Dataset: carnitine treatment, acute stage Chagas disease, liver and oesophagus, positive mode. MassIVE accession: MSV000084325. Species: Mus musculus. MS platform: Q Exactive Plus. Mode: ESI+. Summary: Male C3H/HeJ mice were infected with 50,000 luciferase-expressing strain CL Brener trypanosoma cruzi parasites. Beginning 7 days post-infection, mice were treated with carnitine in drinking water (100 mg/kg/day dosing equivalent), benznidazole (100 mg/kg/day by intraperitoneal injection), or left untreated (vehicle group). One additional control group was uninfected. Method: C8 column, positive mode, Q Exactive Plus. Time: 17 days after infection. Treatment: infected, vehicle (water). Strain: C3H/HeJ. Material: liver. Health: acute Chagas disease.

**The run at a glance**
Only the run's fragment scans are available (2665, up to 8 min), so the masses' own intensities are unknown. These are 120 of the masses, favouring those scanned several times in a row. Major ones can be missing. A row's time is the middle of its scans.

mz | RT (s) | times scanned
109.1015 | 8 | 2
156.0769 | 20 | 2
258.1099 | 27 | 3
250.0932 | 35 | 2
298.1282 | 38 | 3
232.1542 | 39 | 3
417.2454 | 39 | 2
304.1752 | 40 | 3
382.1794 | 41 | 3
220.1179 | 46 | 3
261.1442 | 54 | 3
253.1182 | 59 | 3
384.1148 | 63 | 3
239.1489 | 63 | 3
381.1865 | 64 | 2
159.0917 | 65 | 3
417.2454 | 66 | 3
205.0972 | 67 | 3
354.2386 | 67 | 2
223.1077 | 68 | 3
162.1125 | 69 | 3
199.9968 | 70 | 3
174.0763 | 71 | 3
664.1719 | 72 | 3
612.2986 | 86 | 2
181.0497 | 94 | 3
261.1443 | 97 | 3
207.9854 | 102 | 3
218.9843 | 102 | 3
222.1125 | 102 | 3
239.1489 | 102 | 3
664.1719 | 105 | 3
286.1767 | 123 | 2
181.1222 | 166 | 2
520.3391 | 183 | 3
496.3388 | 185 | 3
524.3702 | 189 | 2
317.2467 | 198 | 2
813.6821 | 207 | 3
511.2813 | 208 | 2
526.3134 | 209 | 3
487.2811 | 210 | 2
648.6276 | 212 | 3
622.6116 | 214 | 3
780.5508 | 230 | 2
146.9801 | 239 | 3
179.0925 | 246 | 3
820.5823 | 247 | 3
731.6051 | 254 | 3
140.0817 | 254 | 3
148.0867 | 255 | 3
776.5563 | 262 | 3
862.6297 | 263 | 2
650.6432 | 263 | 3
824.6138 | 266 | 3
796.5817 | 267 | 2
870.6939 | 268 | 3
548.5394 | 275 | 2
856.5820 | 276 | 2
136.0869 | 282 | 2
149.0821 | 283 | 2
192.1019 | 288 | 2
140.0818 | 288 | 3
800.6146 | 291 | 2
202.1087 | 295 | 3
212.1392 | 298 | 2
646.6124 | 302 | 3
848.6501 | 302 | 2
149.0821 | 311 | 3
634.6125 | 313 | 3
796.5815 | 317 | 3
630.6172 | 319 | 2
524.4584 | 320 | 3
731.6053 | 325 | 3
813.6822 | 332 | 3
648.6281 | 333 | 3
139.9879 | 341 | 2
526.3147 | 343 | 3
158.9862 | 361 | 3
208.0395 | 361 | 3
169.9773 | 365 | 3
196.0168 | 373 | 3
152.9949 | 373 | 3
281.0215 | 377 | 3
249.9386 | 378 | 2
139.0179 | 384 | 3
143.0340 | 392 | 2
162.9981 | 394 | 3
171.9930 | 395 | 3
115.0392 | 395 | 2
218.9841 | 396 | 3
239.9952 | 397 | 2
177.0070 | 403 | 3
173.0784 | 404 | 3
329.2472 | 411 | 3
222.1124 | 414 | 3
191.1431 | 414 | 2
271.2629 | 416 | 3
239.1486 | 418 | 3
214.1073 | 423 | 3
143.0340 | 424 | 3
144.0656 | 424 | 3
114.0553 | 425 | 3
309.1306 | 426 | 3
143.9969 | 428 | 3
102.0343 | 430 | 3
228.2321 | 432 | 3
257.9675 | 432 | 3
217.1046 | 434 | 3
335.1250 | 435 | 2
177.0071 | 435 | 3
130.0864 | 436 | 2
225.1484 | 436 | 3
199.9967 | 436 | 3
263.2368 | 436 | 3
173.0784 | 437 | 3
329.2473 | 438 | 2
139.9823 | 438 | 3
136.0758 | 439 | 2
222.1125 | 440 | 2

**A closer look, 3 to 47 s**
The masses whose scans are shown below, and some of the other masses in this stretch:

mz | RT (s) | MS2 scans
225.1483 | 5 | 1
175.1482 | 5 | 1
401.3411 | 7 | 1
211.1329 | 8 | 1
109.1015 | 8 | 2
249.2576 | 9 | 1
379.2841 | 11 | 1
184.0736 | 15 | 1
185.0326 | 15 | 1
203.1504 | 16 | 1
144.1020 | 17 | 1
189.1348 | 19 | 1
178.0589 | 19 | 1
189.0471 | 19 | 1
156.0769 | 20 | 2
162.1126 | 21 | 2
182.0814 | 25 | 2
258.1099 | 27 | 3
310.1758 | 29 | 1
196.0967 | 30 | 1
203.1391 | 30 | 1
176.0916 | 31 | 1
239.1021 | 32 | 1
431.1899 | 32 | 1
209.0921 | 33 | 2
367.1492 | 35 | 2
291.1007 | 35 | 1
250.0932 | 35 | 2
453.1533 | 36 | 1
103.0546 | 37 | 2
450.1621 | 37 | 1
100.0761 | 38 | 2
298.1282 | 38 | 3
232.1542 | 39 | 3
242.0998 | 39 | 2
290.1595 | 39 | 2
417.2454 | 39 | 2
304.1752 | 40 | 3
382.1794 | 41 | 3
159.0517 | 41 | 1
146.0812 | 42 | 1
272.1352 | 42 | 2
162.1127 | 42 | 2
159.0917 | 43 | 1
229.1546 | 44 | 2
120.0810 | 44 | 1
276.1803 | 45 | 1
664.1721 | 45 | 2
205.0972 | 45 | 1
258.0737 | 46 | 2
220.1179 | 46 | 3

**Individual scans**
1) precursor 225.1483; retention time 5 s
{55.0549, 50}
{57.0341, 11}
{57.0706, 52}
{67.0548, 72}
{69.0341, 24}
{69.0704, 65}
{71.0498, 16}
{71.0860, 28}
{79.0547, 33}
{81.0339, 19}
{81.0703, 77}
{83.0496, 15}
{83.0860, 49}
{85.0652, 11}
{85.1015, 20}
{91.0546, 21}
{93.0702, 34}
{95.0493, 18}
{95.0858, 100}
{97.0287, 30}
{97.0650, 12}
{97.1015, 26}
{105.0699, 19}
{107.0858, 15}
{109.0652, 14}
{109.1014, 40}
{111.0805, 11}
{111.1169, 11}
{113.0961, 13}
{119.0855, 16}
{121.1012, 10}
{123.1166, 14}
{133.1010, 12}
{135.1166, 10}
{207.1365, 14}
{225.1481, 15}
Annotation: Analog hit: Jasmonic acid | CCC=CCC1C(=O)CCC1CC(=O)O | [M+H]+ | delta +14.0157 | +CH2. Formula C13H20O3, [M+H]+. The link is tentative.
Assigned peaks:
225.1481: C13H21O3+ (precursor)
135.1166: C10H15+
133.1010: C10H13+
123.1166: C9H15+
121.1012: C9H13+
119.0855: C9H11+
111.0805: C7H11O+
109.1014: C8H13+
109.0652: C7H9O+
107.0858: C8H11+
105.0699: C8H9+
97.0650: C6H9O+
95.0858: C7H11+
95.0493: C6H7O+
93.0702: C7H9+
91.0546: C7H7+
85.0652: C5H9O+
83.0860: C6H11+
83.0496: C5H7O+
81.0703: C6H9+
81.0339: C5H5O+
79.0547: C6H7+
71.0860: C5H11+
71.0498: C4H7O+
69.0704: C5H9+
69.0341: C4H5O+
67.0548: C5H7+
57.0706: C4H9+
57.0341: C3H5O+
55.0549: C4H7+

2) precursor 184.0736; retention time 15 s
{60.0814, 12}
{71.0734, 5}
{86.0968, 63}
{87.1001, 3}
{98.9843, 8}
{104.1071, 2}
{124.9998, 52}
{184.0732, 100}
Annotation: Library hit: Phosphocholine; C5H15NO4P; [M]+; C[N+](C)(C)CCOP(=O)(O)O. Regioisomers cannot be ruled out by MS2. Class: Organonitrogen compounds.
Assigned peaks:
184.0732: C5H15NO4P+ (precursor)
124.9998: C2H6O4P+
104.1071: C5H14NO+ choline
98.9843: H4O4P+
86.0968: C5H12N+
60.0814: C3H10N+ protonated trimethylamine

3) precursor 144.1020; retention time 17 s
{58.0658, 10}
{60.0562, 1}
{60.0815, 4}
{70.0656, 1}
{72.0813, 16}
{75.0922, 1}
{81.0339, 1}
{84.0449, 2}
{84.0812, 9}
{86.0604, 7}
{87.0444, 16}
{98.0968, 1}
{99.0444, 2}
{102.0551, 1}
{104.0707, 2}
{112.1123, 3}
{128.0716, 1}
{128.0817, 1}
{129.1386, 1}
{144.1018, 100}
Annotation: Composition C7H14NO2+; not identified further.
Assigned peaks:
144.1018: C7H14NO2+ (precursor)
104.0707: C4H10NO2+
102.0551: C4H8NO2+
99.0444: C5H7O2+
98.0968: C6H12N+
87.0444: C4H7O2+
86.0604: C4H8NO+
84.0812: C5H10N+
84.0449: C4H6NO+
81.0339: C5H5O+
72.0813: C4H10N+
70.0656: C4H8N+
60.0815: C3H10N+
58.0658: C3H8N+

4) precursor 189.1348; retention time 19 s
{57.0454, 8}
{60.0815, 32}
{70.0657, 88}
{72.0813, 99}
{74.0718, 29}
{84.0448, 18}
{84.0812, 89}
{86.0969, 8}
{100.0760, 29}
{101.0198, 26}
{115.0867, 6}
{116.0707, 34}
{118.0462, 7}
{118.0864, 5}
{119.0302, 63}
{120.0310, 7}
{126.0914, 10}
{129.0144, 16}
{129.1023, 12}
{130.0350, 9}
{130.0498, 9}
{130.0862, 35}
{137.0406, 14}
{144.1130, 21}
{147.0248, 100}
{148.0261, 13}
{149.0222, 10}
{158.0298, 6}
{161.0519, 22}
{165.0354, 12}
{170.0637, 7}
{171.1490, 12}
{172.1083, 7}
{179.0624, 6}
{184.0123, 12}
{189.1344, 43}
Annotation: Composition C7H17N4O2+; not identified further. Likely class: Carboxylic acids and derivatives.
Assigned peaks:
189.1344: C7H17N4O2+ (precursor)
172.1083: C7H14N3O2+
144.1130: C6H14N3O+
130.0862: C6H12NO2+
129.1023: C6H13N2O+
118.0864: C5H12NO2+
116.0707: C5H10NO2+
115.0867: C5H11N2O+
100.0760: C5H10NO+
86.0969: C5H12N+
84.0812: C5H10N+
84.0448: C4H6NO+
72.0813: C4H10N+
70.0657: C4H8N+
60.0815: C3H10N+
57.0454: C2H5N2+

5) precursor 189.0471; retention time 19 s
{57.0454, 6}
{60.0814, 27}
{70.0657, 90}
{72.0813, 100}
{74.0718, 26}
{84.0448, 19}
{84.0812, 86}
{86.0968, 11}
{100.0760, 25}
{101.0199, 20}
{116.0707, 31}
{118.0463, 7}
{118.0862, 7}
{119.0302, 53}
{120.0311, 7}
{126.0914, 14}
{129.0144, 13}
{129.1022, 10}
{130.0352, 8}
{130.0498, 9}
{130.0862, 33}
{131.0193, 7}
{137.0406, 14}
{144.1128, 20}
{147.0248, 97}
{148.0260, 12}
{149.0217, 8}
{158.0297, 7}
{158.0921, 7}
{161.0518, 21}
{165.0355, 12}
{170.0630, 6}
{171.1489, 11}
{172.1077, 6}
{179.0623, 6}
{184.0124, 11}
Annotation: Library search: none. No formula scored well. Mass differences fit CO to 161.0518. By mass alone: 130.0498 C5H8NO3+, 116.0707 C5H10NO2+, 57.0454 C2H5N2+.

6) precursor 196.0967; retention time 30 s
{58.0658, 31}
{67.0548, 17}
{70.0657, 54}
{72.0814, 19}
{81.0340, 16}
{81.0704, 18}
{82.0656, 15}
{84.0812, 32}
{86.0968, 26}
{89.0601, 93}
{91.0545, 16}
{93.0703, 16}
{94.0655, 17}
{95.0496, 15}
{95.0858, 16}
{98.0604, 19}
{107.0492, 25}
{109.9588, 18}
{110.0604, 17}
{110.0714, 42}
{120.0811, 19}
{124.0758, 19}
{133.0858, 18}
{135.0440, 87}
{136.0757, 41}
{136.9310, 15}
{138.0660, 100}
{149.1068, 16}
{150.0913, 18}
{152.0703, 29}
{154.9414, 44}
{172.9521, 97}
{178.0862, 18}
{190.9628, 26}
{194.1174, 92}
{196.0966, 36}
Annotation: Composition C10H14NO3+; not identified further. A better scan would help confirm this.
Chance of each structure for C10H13NO3 [M+H]+:
0.18 N-Acetyldopamine, CC(=O)NCCc1ccc(O)c(O)c1
0.82 something else
Assigned peaks:
196.0966: C10H14NO3+ (precursor)
178.0862: C10H12NO2+
152.0703: C8H10NO2+
150.0913: C9H12NO+
136.0757: C8H10NO+
135.0440: C8H7O2+
124.0758: C7H10NO+
120.0811: C8H10N+
110.0604: C6H8NO+
107.0492: C7H7O+
98.0604: C5H8NO+
95.0858: C7H11+
95.0496: C6H7O+
94.0655: C6H8N+
93.0703: C7H9+
91.0545: C7H7+
89.0601: C4H9O2+
84.0812: C5H10N+
82.0656: C5H8N+
81.0704: C6H9+
81.0340: C5H5O+
72.0814: C4H10N+
70.0657: C4H8N+
67.0548: C5H7+
58.0658: C3H8N+

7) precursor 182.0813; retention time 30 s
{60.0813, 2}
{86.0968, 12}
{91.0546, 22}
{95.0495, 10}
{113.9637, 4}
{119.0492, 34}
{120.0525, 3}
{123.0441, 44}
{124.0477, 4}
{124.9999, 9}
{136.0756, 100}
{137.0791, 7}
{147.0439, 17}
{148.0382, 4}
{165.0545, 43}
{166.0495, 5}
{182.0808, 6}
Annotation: [M+H]+, C9H11NO3, C(c1ccc(O)cc1)C(N)C(=O)O, Tyrosine [level 2] Stereochemistry is not determined.
Assigned peaks:
182.0808: C9H12NO3+ (precursor)
165.0545: C9H9O3+
147.0439: C9H7O2+
136.0756: C8H10NO+
123.0441: C7H7O2+
119.0492: C8H7O+
95.0495: C6H7O+
91.0546: C7H7+

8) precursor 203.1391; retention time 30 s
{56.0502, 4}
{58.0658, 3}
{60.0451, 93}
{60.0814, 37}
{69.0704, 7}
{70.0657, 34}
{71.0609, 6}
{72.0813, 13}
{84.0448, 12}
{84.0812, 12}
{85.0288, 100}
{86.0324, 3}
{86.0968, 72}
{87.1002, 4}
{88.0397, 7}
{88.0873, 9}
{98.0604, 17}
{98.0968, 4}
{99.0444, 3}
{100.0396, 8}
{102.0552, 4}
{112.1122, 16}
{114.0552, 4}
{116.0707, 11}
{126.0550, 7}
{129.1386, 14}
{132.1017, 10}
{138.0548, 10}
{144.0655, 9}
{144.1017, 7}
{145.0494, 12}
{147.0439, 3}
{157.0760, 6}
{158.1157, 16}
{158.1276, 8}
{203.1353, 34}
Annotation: Composition C9H19N2O3+; not identified further.
Assigned peaks:
144.1017: C7H14NO2+
144.0655: C6H10NO3+
132.1017: C6H14NO2+
129.1386: C7H17N2+
126.0550: C6H8NO2+
116.0707: C5H10NO2+
112.1122: C7H14N+
100.0396: C4H6NO2+
98.0968: C6H12N+
98.0604: C5H8NO+
88.0397: C3H6NO2+
86.0968: C5H12N+
85.0288: C4H5O2+
84.0812: C5H10N+
84.0448: C4H6NO+
72.0813: C4H10N+
71.0609: C3H7N2+
70.0657: C4H8N+
69.0704: C5H9+
60.0814: C3H10N+
60.0451: C2H6NO+
56.0502: C3H6N+

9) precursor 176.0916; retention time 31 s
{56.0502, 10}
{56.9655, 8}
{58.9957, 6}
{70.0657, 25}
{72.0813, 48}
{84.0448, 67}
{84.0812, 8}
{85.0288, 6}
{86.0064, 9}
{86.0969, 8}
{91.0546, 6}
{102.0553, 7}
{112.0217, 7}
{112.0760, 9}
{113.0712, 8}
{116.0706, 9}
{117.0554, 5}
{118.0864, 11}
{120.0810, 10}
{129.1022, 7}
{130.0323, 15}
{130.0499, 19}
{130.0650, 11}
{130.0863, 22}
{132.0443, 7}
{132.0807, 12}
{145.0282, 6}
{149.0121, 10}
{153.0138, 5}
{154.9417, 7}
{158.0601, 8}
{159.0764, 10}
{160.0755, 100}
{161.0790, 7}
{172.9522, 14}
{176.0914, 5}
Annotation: Likely formula C7H13NO4 ([M+H]+, ion C7H14NO4+).
Chance of each structure for C7H13NO4 [M+H]+:
0.13 Poly(gamma-ethyl L-glutamate), CCOC(=O)CCC(N)C(=O)O
0.87 something else
Assigned peaks:
176.0914: C7H14NO4+ (precursor)
130.0863: C6H12NO2+
130.0499: C5H8NO3+
118.0864: C5H12NO2+
117.0554: C5H9O3+
116.0706: C5H10NO2+
112.0760: C6H10NO+
102.0553: C4H8NO2+
86.0969: C5H12N+
85.0288: C4H5O2+
84.0812: C5H10N+
84.0448: C4H6NO+
72.0813: C4H10N+
70.0657: C4H8N+
56.0502: C3H6N+

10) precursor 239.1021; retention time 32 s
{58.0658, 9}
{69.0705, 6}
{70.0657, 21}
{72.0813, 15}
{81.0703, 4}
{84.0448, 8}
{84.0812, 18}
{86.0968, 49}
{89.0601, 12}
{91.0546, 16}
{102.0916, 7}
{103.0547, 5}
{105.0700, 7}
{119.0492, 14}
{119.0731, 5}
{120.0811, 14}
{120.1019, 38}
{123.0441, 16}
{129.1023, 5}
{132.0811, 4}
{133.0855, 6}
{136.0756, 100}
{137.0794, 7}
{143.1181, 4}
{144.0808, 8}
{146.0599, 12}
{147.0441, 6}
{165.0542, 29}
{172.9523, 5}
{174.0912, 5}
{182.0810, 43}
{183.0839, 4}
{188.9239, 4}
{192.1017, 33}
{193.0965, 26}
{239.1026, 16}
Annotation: Likely Gly-Tyr, NCC(=O)NC(Cc1ccc(O)cc1)C(=O)O or a close isomer (C11H14N2O4, [M+H]+). Likely class: Carboxylic acids and derivatives.
Assigned peaks:
239.1026: C11H15N2O4+ (precursor)
193.0965: C10H13N2O2+
182.0810: C9H12NO3+
165.0542: C9H9O3+
147.0441: C9H7O2+
146.0599: C9H8NO+
144.0808: C10H10N+
136.0756: C8H10NO+
132.0811: C9H10N+
123.0441: C7H7O2+
120.0811: C8H10N+
119.0492: C8H7O+
105.0700: C8H9+
103.0547: C8H7+
102.0916: C5H12NO+
91.0546: C7H7+
89.0601: C4H9O2+
86.0968: C5H12N+
84.0812: C5H10N+
84.0448: C4H6NO+
72.0813: C4H10N+
70.0657: C4H8N+
69.0705: C5H9+
58.0658: C3H8N+

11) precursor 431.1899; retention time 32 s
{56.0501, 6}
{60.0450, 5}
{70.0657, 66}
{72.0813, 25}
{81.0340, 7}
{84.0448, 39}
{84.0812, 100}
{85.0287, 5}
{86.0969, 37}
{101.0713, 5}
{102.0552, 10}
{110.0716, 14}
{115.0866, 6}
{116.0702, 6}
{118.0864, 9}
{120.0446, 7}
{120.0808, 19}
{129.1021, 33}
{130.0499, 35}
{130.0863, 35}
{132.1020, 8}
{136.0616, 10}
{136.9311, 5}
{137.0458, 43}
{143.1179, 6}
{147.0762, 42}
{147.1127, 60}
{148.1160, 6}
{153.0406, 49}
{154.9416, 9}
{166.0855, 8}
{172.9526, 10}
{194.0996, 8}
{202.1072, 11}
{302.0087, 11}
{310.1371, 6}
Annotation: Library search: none. No formula scored well. By mass alone: 147.1127 C6H15N2O2+, 147.0762 C5H11N2O3+, 130.0499 C5H8NO3+, 120.0808 C8H10N+, 118.0864 C5H12NO2+, 116.0702 C5H10NO2+, 115.0866 C5H11N2O+, 102.0552 C4H8NO2+, 86.0969 C5H12N+, 84.0812 C5H10N+, 84.0448 C4H6NO+, 81.0340 C5H5O+, 72.0813 C4H10N+, 70.0657 C4H8N+, 60.0450 C2H6NO+, 56.0501 C3H6N+.

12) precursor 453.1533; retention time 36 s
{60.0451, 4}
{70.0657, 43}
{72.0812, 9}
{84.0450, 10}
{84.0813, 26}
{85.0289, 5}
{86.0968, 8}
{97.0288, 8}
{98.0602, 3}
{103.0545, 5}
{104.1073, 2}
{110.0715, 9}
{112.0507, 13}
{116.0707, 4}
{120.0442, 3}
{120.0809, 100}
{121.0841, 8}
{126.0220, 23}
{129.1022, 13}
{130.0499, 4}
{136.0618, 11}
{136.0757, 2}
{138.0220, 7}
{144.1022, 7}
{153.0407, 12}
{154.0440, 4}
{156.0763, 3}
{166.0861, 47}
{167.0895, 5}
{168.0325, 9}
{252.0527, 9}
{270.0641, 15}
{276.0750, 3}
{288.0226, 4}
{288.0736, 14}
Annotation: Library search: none. No formula scored well. By mass alone: 120.0809 C8H10N+, 86.0968 C5H12N+, 84.0813 C5H10N+, 84.0450 C4H6NO+, 72.0812 C4H10N+, 70.0657 C4H8N+.

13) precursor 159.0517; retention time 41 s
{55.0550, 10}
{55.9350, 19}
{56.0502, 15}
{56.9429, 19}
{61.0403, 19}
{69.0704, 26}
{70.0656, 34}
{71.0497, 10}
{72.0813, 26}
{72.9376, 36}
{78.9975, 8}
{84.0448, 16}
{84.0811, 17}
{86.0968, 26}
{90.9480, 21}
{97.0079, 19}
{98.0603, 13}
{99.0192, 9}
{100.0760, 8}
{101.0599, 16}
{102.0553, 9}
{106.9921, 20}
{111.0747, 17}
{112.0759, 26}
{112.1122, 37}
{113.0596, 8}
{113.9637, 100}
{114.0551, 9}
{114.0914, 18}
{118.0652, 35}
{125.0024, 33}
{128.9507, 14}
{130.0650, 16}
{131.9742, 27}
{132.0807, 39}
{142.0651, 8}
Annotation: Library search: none. No formula scored well. By mass alone: 114.0551 C5H8NO2+, 102.0553 C4H8NO2+, 84.0448 C4H6NO+, 56.0502 C3H6N+, 55.0550 C4H7+.

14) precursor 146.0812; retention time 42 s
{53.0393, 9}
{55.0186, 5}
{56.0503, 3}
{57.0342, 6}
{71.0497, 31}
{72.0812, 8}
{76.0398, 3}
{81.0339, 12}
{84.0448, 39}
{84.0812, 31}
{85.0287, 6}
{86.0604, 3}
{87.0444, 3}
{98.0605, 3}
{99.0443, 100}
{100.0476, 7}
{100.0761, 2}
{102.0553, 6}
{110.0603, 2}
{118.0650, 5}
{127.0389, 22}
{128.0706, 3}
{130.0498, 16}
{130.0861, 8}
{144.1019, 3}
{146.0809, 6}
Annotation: Composition C6H12NO3+; not identified further.
Assigned peaks:
146.0809: C6H12NO3+ (precursor)
130.0498: C5H8NO3+
102.0553: C4H8NO2+
99.0443: C5H7O2+
85.0287: C4H5O2+
84.0812: C5H10N+
84.0448: C4H6NO+
81.0339: C5H5O+
72.0812: C4H10N+
71.0497: C4H7O+
57.0342: C3H5O+
55.0186: C3H3O+
53.0393: C4H5+

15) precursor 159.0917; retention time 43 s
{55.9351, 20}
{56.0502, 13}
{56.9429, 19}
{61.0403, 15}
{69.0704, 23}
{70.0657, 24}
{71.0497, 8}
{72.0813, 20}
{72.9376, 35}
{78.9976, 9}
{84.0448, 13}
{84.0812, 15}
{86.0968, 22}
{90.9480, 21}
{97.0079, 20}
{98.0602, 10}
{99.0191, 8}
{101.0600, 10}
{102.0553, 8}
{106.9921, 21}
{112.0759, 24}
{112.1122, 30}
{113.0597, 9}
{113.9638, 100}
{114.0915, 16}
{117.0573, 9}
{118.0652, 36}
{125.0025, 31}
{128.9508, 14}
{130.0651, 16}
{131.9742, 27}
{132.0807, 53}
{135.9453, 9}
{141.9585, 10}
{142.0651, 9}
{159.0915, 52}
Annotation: Tentative composition C10H11N2+. A better scan would help confirm this. Some main peaks are unassigned, so the spectrum may be mixed.

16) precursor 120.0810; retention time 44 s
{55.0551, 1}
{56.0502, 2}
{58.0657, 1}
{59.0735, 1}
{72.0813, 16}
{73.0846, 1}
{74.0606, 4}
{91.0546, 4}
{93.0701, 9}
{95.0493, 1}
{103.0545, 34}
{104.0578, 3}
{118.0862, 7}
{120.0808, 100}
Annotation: Composition C8H10N+; not identified further. May be an in-source fragment.
Assigned peaks:
120.0808: C8H10N+ (precursor)
103.0545: C8H7+
93.0701: C7H9+
91.0546: C7H7+
56.0502: C3H6N+

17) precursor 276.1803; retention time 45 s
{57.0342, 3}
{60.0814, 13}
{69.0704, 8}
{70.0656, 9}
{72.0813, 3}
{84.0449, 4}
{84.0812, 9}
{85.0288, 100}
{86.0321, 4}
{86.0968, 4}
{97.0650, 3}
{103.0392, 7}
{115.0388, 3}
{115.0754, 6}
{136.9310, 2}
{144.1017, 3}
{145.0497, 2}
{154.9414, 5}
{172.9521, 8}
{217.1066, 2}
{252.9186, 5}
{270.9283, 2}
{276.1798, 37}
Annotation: Lipid: CAR 6:0;O (C13H25NO5, [M+H]+). Only the carbons, unsaturation and extra oxygens of the chain are known.
Assigned peaks:
276.1798: C13H26NO5+ (precursor)
115.0754: C6H11O2+
103.0392: C4H7O3+
86.0968: C5H12N+
85.0288: C4H5O2+
84.0812: C5H10N+
70.0656: C4H8N+
69.0704: C5H9+
60.0814: C3H10N+

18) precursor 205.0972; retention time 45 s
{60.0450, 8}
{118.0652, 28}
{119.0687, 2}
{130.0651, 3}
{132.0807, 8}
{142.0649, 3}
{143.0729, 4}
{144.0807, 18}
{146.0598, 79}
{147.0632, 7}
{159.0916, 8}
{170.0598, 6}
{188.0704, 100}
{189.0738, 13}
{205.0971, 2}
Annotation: Level 2: Tryptophan | C11H12N2O2 | [M+H]+ | NC(Cc1c[nH]c2ccccc12)C(=O)O Alternative with the same formula: O=C(O)CNCc1c[nH]c2ccccc12.
Assigned peaks:
205.0971: C11H13N2O2+ (precursor)
188.0704: C11H10NO2+
170.0598: C11H8NO+
159.0916: C10H11N2+
146.0598: C9H8NO+
144.0807: C10H10N+
142.0649: C10H8N+
132.0807: C9H10N+
130.0651: C9H8N+
118.0652: C8H8N+

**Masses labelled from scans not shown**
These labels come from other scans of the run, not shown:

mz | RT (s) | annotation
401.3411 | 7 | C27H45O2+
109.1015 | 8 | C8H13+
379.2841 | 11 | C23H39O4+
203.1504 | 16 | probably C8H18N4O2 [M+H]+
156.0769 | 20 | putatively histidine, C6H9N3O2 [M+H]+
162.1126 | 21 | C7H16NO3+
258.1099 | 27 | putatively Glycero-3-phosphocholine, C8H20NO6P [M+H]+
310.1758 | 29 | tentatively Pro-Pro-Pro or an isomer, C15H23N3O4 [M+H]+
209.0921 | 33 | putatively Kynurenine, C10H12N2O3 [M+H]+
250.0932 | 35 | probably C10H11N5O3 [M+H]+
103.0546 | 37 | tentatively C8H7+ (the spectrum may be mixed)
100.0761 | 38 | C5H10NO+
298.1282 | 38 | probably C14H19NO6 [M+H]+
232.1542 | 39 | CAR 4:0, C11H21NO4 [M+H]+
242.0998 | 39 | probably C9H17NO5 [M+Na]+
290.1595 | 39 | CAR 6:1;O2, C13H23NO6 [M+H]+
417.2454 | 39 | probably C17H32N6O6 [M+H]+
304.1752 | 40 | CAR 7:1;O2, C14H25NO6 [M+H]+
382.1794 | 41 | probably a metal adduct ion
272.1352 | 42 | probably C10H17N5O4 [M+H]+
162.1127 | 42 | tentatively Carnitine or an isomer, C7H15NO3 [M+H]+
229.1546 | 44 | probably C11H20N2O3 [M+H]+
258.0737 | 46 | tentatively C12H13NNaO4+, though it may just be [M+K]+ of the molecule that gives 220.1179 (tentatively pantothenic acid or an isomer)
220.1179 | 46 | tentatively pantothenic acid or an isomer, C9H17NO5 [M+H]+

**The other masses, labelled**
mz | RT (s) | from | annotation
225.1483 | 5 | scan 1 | probably C13H20O3 [M+H]+
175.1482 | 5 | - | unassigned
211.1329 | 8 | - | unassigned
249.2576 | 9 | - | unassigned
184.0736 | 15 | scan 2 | putatively Phosphocholine, C5H15NO4P [M]+
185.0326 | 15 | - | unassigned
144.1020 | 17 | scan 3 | C7H14NO2+
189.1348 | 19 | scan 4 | C7H17N4O2+
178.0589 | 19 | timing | probably [M+Na]+ of the molecule that gives 156.0769 (putatively histidine)
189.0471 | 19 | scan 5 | unassigned
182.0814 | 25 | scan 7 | putatively Tyrosine, C9H11NO3 [M+H]+
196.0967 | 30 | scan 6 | probably C10H14NO3+
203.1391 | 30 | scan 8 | C9H19N2O3+
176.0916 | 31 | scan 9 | probably C7H13NO4 [M+H]+
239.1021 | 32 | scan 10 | likely Gly-Tyr or an isomer, C11H14N2O4 [M+H]+
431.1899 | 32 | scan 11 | unassigned
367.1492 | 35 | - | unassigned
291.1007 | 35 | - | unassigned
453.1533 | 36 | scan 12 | unassigned
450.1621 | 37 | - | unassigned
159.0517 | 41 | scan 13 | unassigned
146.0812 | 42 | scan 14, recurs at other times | C6H12NO3+ (perhaps background, or a peak's tail)
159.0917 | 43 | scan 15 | tentatively C10H11N2+ (the spectrum may be mixed)
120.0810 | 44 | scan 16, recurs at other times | C8H10N+ (perhaps background, or a peak's tail)
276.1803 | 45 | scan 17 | CAR 6:0;O, C13H25NO5 [M+H]+
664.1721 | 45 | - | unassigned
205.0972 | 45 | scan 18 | putatively Tryptophan or an isomer, C11H12N2O2 [M+H]+

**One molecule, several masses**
- At 20 s, 2 masses probably come from one molecule, putatively histidine (C6H9N3O2): 156.0769 [M+H]+ and 178.0589 [M+Na]+.